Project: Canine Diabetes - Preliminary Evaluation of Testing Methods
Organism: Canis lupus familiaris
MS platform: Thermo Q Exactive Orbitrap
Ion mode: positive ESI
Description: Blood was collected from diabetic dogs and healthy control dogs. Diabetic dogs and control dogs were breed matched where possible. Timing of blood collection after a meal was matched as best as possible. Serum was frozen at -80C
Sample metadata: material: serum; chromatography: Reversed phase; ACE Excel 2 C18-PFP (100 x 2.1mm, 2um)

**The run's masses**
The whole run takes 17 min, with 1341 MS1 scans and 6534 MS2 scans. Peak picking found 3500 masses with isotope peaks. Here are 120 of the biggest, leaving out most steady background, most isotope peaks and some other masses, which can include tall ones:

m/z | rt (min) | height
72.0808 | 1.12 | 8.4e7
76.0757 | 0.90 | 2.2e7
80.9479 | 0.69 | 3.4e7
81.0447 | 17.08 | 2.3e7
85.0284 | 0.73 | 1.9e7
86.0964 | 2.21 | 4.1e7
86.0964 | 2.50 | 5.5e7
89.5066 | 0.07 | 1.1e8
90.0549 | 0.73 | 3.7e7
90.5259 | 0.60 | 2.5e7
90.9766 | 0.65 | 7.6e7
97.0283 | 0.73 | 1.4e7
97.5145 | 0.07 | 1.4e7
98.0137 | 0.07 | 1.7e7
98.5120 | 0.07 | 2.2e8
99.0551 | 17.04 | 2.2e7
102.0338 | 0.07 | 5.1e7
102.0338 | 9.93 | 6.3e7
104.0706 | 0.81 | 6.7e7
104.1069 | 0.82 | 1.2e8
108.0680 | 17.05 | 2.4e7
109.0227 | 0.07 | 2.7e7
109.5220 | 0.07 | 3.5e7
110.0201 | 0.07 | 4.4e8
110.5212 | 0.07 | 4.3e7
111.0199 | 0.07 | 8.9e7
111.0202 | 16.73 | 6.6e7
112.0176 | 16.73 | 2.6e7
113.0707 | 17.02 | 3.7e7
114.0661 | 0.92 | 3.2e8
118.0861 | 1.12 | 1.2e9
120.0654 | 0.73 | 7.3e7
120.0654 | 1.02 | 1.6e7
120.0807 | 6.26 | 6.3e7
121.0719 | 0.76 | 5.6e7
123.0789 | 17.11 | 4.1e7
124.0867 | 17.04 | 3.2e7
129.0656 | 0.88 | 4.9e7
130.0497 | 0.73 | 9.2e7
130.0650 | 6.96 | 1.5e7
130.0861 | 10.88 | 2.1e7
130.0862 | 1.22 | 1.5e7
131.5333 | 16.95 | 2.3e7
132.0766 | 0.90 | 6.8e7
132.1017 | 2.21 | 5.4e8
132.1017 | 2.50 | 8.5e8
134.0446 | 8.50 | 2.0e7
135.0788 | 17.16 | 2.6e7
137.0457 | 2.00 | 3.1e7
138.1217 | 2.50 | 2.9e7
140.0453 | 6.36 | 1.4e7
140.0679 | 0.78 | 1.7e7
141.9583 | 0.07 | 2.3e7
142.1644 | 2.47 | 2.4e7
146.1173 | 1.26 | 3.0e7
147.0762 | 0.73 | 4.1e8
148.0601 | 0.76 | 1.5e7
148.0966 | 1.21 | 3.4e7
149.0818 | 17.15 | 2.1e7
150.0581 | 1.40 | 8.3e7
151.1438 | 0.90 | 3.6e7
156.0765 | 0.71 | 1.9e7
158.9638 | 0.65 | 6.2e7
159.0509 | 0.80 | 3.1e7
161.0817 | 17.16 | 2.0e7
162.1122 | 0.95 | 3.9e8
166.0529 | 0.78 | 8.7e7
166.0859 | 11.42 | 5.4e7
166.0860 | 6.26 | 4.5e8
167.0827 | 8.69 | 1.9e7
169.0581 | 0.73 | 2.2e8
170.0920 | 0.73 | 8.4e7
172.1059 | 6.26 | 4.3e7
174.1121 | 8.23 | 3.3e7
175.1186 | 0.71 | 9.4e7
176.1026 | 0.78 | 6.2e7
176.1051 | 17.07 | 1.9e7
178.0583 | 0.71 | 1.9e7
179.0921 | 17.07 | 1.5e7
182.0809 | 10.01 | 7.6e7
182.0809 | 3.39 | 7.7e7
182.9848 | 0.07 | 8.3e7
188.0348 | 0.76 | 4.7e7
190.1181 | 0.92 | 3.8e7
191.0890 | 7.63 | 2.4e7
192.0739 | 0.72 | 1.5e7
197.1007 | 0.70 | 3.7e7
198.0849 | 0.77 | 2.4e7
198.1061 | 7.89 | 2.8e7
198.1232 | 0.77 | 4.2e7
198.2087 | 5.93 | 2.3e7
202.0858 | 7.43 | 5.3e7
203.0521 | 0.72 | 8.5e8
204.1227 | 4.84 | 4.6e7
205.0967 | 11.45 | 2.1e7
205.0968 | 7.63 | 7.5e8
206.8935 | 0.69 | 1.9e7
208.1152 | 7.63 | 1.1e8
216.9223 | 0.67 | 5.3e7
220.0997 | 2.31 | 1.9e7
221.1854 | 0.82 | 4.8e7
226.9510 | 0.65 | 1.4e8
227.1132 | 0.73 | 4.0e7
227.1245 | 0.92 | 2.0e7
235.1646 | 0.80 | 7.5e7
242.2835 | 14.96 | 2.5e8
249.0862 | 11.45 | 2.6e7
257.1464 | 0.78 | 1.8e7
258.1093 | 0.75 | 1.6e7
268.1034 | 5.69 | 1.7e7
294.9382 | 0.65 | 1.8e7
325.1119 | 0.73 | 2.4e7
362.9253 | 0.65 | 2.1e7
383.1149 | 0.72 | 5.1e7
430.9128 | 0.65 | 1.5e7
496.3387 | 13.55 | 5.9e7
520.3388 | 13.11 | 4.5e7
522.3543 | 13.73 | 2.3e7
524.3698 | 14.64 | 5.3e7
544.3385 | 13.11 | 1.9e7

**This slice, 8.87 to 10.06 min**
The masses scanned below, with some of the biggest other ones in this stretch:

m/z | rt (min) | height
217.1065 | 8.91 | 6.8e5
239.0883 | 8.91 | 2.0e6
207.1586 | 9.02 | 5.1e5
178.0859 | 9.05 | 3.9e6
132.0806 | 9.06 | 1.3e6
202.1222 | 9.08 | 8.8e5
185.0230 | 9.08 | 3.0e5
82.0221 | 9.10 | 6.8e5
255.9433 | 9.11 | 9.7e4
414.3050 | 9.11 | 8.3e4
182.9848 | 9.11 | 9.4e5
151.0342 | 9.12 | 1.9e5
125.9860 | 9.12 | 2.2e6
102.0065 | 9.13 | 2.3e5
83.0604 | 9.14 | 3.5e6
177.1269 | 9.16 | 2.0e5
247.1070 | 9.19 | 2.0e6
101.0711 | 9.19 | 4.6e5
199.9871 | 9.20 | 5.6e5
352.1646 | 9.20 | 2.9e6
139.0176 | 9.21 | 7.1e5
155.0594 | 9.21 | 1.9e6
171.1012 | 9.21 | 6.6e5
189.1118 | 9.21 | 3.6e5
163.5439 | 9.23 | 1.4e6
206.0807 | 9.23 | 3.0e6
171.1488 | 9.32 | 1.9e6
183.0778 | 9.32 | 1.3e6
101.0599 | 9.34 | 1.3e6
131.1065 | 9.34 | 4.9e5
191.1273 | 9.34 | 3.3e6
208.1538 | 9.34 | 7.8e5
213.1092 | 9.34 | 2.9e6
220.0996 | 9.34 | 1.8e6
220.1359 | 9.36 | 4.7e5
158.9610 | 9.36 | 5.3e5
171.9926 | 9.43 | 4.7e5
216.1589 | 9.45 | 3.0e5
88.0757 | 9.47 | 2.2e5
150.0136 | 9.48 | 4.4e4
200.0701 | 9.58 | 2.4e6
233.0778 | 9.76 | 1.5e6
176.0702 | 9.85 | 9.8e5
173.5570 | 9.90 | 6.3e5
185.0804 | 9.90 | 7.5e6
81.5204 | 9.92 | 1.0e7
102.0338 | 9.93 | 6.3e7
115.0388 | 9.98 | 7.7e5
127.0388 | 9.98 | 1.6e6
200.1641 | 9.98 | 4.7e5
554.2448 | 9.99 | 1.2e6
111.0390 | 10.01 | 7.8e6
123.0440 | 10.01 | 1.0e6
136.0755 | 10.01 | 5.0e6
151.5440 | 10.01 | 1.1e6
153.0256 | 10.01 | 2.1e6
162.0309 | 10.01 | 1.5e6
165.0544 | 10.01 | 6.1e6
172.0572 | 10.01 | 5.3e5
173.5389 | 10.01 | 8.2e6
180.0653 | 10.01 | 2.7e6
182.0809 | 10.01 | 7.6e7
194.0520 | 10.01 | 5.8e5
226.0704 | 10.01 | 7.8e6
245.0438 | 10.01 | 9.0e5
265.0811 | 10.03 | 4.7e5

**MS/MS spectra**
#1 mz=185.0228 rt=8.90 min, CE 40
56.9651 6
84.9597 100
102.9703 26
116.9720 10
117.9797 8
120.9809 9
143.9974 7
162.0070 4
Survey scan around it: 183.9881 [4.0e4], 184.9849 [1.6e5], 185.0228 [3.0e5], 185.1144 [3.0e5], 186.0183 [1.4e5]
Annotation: Reads as calcium adduct ion (CaC5H9N2O3+). The spectrum may be mixed.

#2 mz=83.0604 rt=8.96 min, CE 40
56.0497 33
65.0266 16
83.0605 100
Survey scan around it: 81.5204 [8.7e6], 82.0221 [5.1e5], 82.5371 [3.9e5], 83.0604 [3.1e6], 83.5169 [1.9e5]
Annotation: The ion is C4H7N2+.
Chance of each structure for C4H6N2 [M+H]+: Fomepizole, Cc1cn[nH]c1 (0.11); 1-Methylimidazole, Cn1ccnc1 (0.06); something else (0.83)
Peaks: 83.0605 = C4H7N2+ (precursor); 65.0266 = C4H3N+•; 56.0497 = C3H6N+ (loss of HCN)

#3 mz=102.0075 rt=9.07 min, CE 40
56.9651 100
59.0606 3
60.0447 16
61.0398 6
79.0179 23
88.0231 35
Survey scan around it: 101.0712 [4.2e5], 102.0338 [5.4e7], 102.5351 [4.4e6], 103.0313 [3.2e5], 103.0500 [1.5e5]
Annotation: Unassigned. The spectrum may be mixed.

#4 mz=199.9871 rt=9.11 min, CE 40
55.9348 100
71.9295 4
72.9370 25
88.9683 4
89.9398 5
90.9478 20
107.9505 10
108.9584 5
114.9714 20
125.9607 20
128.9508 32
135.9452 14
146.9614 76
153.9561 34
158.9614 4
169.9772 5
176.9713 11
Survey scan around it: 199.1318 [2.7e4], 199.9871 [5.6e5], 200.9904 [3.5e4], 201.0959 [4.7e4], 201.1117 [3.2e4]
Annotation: Likely inorganic or metal-containing ion.

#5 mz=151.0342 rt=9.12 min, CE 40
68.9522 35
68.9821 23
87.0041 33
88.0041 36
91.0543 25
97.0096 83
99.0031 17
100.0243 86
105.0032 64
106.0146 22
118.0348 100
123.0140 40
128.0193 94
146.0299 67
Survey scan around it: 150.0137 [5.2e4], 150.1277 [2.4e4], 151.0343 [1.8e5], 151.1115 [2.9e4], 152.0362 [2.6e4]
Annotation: Reads as magnesium adduct ion (MgC5H7N2O2+).

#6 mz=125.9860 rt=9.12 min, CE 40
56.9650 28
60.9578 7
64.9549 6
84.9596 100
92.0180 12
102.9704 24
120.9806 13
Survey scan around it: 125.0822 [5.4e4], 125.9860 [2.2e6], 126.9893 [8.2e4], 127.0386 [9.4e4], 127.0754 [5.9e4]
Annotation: Likely inorganic or metal-containing ion.

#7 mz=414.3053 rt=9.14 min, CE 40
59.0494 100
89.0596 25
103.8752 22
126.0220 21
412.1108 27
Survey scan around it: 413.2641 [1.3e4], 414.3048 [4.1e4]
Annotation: No confident match or formula.

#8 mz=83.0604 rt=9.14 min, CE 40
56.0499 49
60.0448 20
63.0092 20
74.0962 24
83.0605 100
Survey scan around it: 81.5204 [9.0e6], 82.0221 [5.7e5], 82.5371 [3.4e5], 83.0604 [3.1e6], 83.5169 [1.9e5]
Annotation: The ion is C4H7N2+. A better scan would help confirm this.

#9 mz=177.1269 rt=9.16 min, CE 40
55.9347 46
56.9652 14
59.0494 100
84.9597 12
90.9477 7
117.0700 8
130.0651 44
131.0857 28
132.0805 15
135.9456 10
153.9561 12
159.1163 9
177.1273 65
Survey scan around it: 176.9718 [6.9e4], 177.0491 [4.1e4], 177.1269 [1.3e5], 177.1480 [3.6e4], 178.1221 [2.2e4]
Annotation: The ion is C12H17O+. The spectrum may be mixed.

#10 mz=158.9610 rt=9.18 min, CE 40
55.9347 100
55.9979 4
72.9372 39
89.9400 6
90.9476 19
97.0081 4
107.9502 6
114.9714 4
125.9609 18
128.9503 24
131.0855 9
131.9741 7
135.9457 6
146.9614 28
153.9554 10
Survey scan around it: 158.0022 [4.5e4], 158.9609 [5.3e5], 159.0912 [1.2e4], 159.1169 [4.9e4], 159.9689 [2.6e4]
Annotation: Likely inorganic or metal-containing ion.

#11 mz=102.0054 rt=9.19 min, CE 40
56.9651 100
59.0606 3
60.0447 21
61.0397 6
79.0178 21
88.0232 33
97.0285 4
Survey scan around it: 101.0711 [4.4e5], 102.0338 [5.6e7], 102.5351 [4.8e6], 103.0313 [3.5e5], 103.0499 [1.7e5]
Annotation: No annotation. The spectrum may be mixed.

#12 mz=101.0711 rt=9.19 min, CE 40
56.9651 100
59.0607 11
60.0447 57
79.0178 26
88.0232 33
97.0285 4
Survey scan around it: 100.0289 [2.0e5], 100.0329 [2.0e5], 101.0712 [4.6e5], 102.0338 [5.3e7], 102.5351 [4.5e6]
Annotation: Tentative composition C4H9N2O+. This spectrum alone may not be enough to confirm it. Some main peaks are unassigned, so the spectrum may be mixed.

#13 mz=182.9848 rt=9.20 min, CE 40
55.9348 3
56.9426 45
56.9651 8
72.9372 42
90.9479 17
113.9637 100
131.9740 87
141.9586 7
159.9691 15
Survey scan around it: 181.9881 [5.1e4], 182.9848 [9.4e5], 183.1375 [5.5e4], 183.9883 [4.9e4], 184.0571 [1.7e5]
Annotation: Likely inorganic or metal-containing ion.

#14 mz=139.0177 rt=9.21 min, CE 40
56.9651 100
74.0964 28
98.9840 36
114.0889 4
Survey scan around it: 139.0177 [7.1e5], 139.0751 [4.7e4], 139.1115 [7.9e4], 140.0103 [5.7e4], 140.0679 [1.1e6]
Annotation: Likely inorganic or metal-containing ion.

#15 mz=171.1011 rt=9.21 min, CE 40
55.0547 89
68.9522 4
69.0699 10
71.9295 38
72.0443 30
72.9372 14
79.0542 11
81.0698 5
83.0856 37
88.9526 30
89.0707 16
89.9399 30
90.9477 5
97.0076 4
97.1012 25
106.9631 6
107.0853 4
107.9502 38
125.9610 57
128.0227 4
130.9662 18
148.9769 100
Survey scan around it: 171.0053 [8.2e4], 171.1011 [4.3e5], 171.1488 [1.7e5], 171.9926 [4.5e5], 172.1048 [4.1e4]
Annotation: The ion is C9H15O3+. Some main peaks are unassigned, so the spectrum may be mixed.

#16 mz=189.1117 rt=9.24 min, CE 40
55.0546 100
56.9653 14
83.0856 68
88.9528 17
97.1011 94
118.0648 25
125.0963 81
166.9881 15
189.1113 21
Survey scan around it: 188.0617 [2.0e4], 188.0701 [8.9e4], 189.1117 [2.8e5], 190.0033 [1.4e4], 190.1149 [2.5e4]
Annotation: Likely formula C9H16O4 ([M+H]+, ion C9H17O4+).
Chance of each structure for C9H16O4 [M+H]+: Azelaic acid, O=C(O)CCCCCCCC(=O)O (0.14); something else (0.86)
Peaks: 189.1113 = C9H17O4+ (precursor); 125.0963 = C8H13O+ (loss of CH2O2 + H2O); 97.1011 = C7H13+ (loss of C2H4O4); 83.0856 = C6H11+; 55.0546 = C4H7+

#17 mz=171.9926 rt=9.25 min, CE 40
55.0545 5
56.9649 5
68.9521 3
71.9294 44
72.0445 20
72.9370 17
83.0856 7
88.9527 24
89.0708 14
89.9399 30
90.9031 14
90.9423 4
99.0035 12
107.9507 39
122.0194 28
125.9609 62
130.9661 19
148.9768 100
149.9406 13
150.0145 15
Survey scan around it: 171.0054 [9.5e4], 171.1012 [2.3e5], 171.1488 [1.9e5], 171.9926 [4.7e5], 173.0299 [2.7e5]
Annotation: Likely inorganic or metal-containing ion.

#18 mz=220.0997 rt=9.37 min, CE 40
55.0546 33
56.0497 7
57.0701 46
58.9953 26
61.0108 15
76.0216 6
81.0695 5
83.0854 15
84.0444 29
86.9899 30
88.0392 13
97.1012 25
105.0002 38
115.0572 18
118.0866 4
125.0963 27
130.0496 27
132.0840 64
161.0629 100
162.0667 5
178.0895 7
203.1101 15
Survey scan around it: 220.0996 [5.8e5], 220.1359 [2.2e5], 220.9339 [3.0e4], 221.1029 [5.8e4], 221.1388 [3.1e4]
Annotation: The ion is C9H18NO3S+. Likely class: Carboxylic acids and derivatives.
Peaks: 178.0895 = C7H16NO2S+ (loss of C2H2O); 161.0629 = C7H13O2S+ (loss of C2H5NO); 132.0840 = C6H14NS+ (loss of C3H4O3); 130.0496 = C5H8NO3+ (loss of C4H10S); 125.0963 = C8H13O+ (loss of CH5NO2S); 118.0866 = C5H12NO2+; 115.0572 = C6H11S+; 105.0002 = C3H5O2S+; 97.1012 = C7H13+; 88.0392 = C3H6NO2+; 86.9899 = C3H3OS+; 84.0444 = C4H6NO+; 83.0854 = C6H11+; 81.0695 = C6H9+; 76.0216 = C2H6NS+; 61.0108 = C2H5S+; 58.9953 = C2H3S+; 57.0701 = C4H9+; 56.0497 = C3H6N+; 55.0546 = C4H7+

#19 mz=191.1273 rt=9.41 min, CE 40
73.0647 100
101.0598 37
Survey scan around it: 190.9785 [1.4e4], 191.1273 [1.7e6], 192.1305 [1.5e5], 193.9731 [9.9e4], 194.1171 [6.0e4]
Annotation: Likely formula C9H18O4 ([M+H]+, ion C9H19O4+).
Chance of each structure for C9H18O4 [M+H]+: 1-(1-methoxypropan-2-yloxy)propan-2-yl acetate, COCC(C)OCC(C)OC(C)=O (0.43); 2-(1-methoxypropan-2-yloxy)propyl acetate, COCC(C)OC(C)COC(C)=O (0.06); 2-(2-methoxypropoxy)propyl acetate, COC(C)COC(C)COC(C)=O (0.04); something else (0.47)
Peaks: 101.0598 = C5H9O2+ (loss of C4H10O2); 73.0647 = C4H9O+

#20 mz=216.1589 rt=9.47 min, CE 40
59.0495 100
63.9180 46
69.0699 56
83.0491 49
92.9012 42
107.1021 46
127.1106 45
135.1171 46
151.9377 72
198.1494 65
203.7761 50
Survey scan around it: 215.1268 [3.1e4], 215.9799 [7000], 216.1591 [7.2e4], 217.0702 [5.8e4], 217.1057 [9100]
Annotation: The ion is C11H22NO3+.
Peaks: 198.1494 = C11H20NO2+ (loss of H2O); 135.1171 = C10H15+; 83.0491 = C5H7O+; 69.0699 = C5H9+; 59.0495 = C3H7O+

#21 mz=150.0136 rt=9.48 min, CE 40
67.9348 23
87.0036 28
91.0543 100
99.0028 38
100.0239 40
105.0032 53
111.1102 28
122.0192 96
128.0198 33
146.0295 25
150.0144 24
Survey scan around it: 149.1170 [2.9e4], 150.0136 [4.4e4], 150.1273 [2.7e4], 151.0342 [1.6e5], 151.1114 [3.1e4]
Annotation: Losses from the precursor: CO to 122.0192.

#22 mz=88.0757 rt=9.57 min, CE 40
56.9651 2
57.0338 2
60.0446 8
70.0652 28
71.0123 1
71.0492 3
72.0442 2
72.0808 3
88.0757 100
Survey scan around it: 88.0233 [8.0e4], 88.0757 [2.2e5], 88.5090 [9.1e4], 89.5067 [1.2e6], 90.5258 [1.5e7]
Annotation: Likely formula C4H9NO ([M+H]+, ion C4H10NO+).
Chance of each structure for C4H9NO [M+H]+: N-ethylacetamide, CCNC(C)=O (0.43); 3-methylazetidin-2-ol, CC1CNC1O (0.06); 1-methylazetidin-2-ol, CN1CCC1O (0.06); 2-methylazetidin-2-ol, CC1(O)CCN1 (0.04); something else (0.41)
Peaks: 88.0757 = C4H10NO+ (precursor); 72.0442 = C3H6NO+ (loss of CH4); 71.0492 = C4H7O+ (loss of NH3); 70.0652 = C4H8N+ (loss of H2O); 60.0446 = C2H6NO+ (loss of C2H4); 57.0338 = C3H5O+ (loss of CH5N)

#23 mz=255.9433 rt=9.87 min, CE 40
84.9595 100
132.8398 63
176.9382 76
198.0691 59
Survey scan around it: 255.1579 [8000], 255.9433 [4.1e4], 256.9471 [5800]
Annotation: Likely inorganic or metal-containing ion.

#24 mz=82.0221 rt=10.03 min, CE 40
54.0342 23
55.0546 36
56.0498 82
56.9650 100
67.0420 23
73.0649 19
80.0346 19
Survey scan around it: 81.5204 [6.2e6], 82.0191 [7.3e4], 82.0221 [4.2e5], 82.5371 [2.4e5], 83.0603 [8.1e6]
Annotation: No annotation. The spectrum may be mixed.

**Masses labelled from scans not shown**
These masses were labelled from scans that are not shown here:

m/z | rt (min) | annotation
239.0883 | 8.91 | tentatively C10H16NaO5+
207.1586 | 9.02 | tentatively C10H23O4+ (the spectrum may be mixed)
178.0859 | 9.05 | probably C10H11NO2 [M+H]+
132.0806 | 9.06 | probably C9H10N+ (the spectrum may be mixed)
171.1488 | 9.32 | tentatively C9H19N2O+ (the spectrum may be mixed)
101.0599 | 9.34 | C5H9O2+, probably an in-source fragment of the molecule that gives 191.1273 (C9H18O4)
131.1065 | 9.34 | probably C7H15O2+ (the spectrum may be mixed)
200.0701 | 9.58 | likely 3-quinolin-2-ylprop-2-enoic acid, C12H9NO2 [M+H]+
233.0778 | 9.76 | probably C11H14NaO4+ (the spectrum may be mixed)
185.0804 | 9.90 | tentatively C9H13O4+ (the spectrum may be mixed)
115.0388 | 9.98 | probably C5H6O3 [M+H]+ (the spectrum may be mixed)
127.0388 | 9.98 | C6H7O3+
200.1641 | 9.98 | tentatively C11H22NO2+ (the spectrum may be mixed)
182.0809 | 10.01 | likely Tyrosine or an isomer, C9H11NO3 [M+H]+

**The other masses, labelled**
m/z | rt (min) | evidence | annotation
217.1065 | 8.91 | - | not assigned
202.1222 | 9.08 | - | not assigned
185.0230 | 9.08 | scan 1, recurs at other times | probably a calcium adduct ion (perhaps background, or a peak's tail)
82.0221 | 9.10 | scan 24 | not assigned
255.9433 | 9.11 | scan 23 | probably an inorganic or metal-containing ion
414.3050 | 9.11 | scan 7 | not assigned
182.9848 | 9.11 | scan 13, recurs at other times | probably an inorganic or metal-containing ion (perhaps background, or a peak's tail)
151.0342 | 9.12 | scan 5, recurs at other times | probably a magnesium adduct ion (perhaps background, or a peak's tail)
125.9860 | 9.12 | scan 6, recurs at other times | probably an inorganic or metal-containing ion (perhaps background, or a peak's tail)
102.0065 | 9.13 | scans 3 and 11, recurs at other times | not assigned (perhaps background, or a peak's tail)
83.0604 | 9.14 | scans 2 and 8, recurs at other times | C4H7N2+ (perhaps background, or a peak's tail)
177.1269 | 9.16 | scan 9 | probably C12H17O+ (the spectrum may be mixed)
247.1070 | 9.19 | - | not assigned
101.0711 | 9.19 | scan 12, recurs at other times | tentatively C4H9N2O+ (the spectrum may be mixed) (perhaps background, or a peak's tail)
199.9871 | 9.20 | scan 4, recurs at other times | probably an inorganic or metal-containing ion (perhaps background, or a peak's tail)
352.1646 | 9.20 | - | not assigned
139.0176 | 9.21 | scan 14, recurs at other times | probably an inorganic or metal-containing ion (perhaps background, or a peak's tail)
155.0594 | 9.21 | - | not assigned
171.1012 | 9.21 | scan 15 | probably C9H15O3+ (the spectrum may be mixed)
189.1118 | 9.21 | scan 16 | probably C9H16O4 [M+H]+
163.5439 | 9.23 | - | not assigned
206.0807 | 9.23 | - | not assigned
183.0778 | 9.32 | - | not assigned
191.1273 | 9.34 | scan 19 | probably C9H18O4 [M+H]+
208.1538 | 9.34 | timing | probably [M+NH4]+ of the molecule that gives 191.1273 (C9H18O4)
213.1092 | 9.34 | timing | probably [M+Na]+ of the molecule that gives 191.1273 (C9H18O4)
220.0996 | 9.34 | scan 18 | C9H18NO3S+
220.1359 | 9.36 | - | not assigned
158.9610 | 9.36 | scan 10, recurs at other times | probably an inorganic or metal-containing ion (perhaps background, or a peak's tail)
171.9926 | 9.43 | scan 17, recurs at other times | probably an inorganic or metal-containing ion (perhaps background, or a peak's tail)
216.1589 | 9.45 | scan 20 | C11H22NO3+
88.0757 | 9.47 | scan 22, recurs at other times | probably C4H9NO [M+H]+ (perhaps background, or a peak's tail)
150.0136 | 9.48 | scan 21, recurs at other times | not assigned (perhaps background, or a peak's tail)
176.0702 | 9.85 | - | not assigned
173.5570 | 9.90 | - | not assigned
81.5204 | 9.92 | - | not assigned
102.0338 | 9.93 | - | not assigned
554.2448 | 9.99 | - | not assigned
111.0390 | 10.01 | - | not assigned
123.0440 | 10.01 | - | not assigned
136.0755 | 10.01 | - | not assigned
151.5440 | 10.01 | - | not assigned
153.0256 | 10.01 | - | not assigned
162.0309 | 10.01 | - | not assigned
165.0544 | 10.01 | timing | probably [M+H-NH3]+ of the molecule that gives 182.0809 (likely Tyrosine or an isomer)
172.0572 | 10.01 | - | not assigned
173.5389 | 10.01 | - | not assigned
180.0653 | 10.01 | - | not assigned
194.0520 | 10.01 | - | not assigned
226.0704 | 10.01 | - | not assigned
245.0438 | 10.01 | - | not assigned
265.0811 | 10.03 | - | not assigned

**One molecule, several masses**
- At 9.34 min, 4 masses probably come from one molecule, C9H18O4: 191.1273 [M+H]+, 213.1092 [M+Na]+, 208.1538 [M+NH4]+ and 101.0599 fragment.
- At 10.01 min, 2 masses probably come from one molecule, likely Tyrosine or an isomer (C9H11NO3): 182.0809 [M+H]+ and 165.0544 [M+H-NH3]+.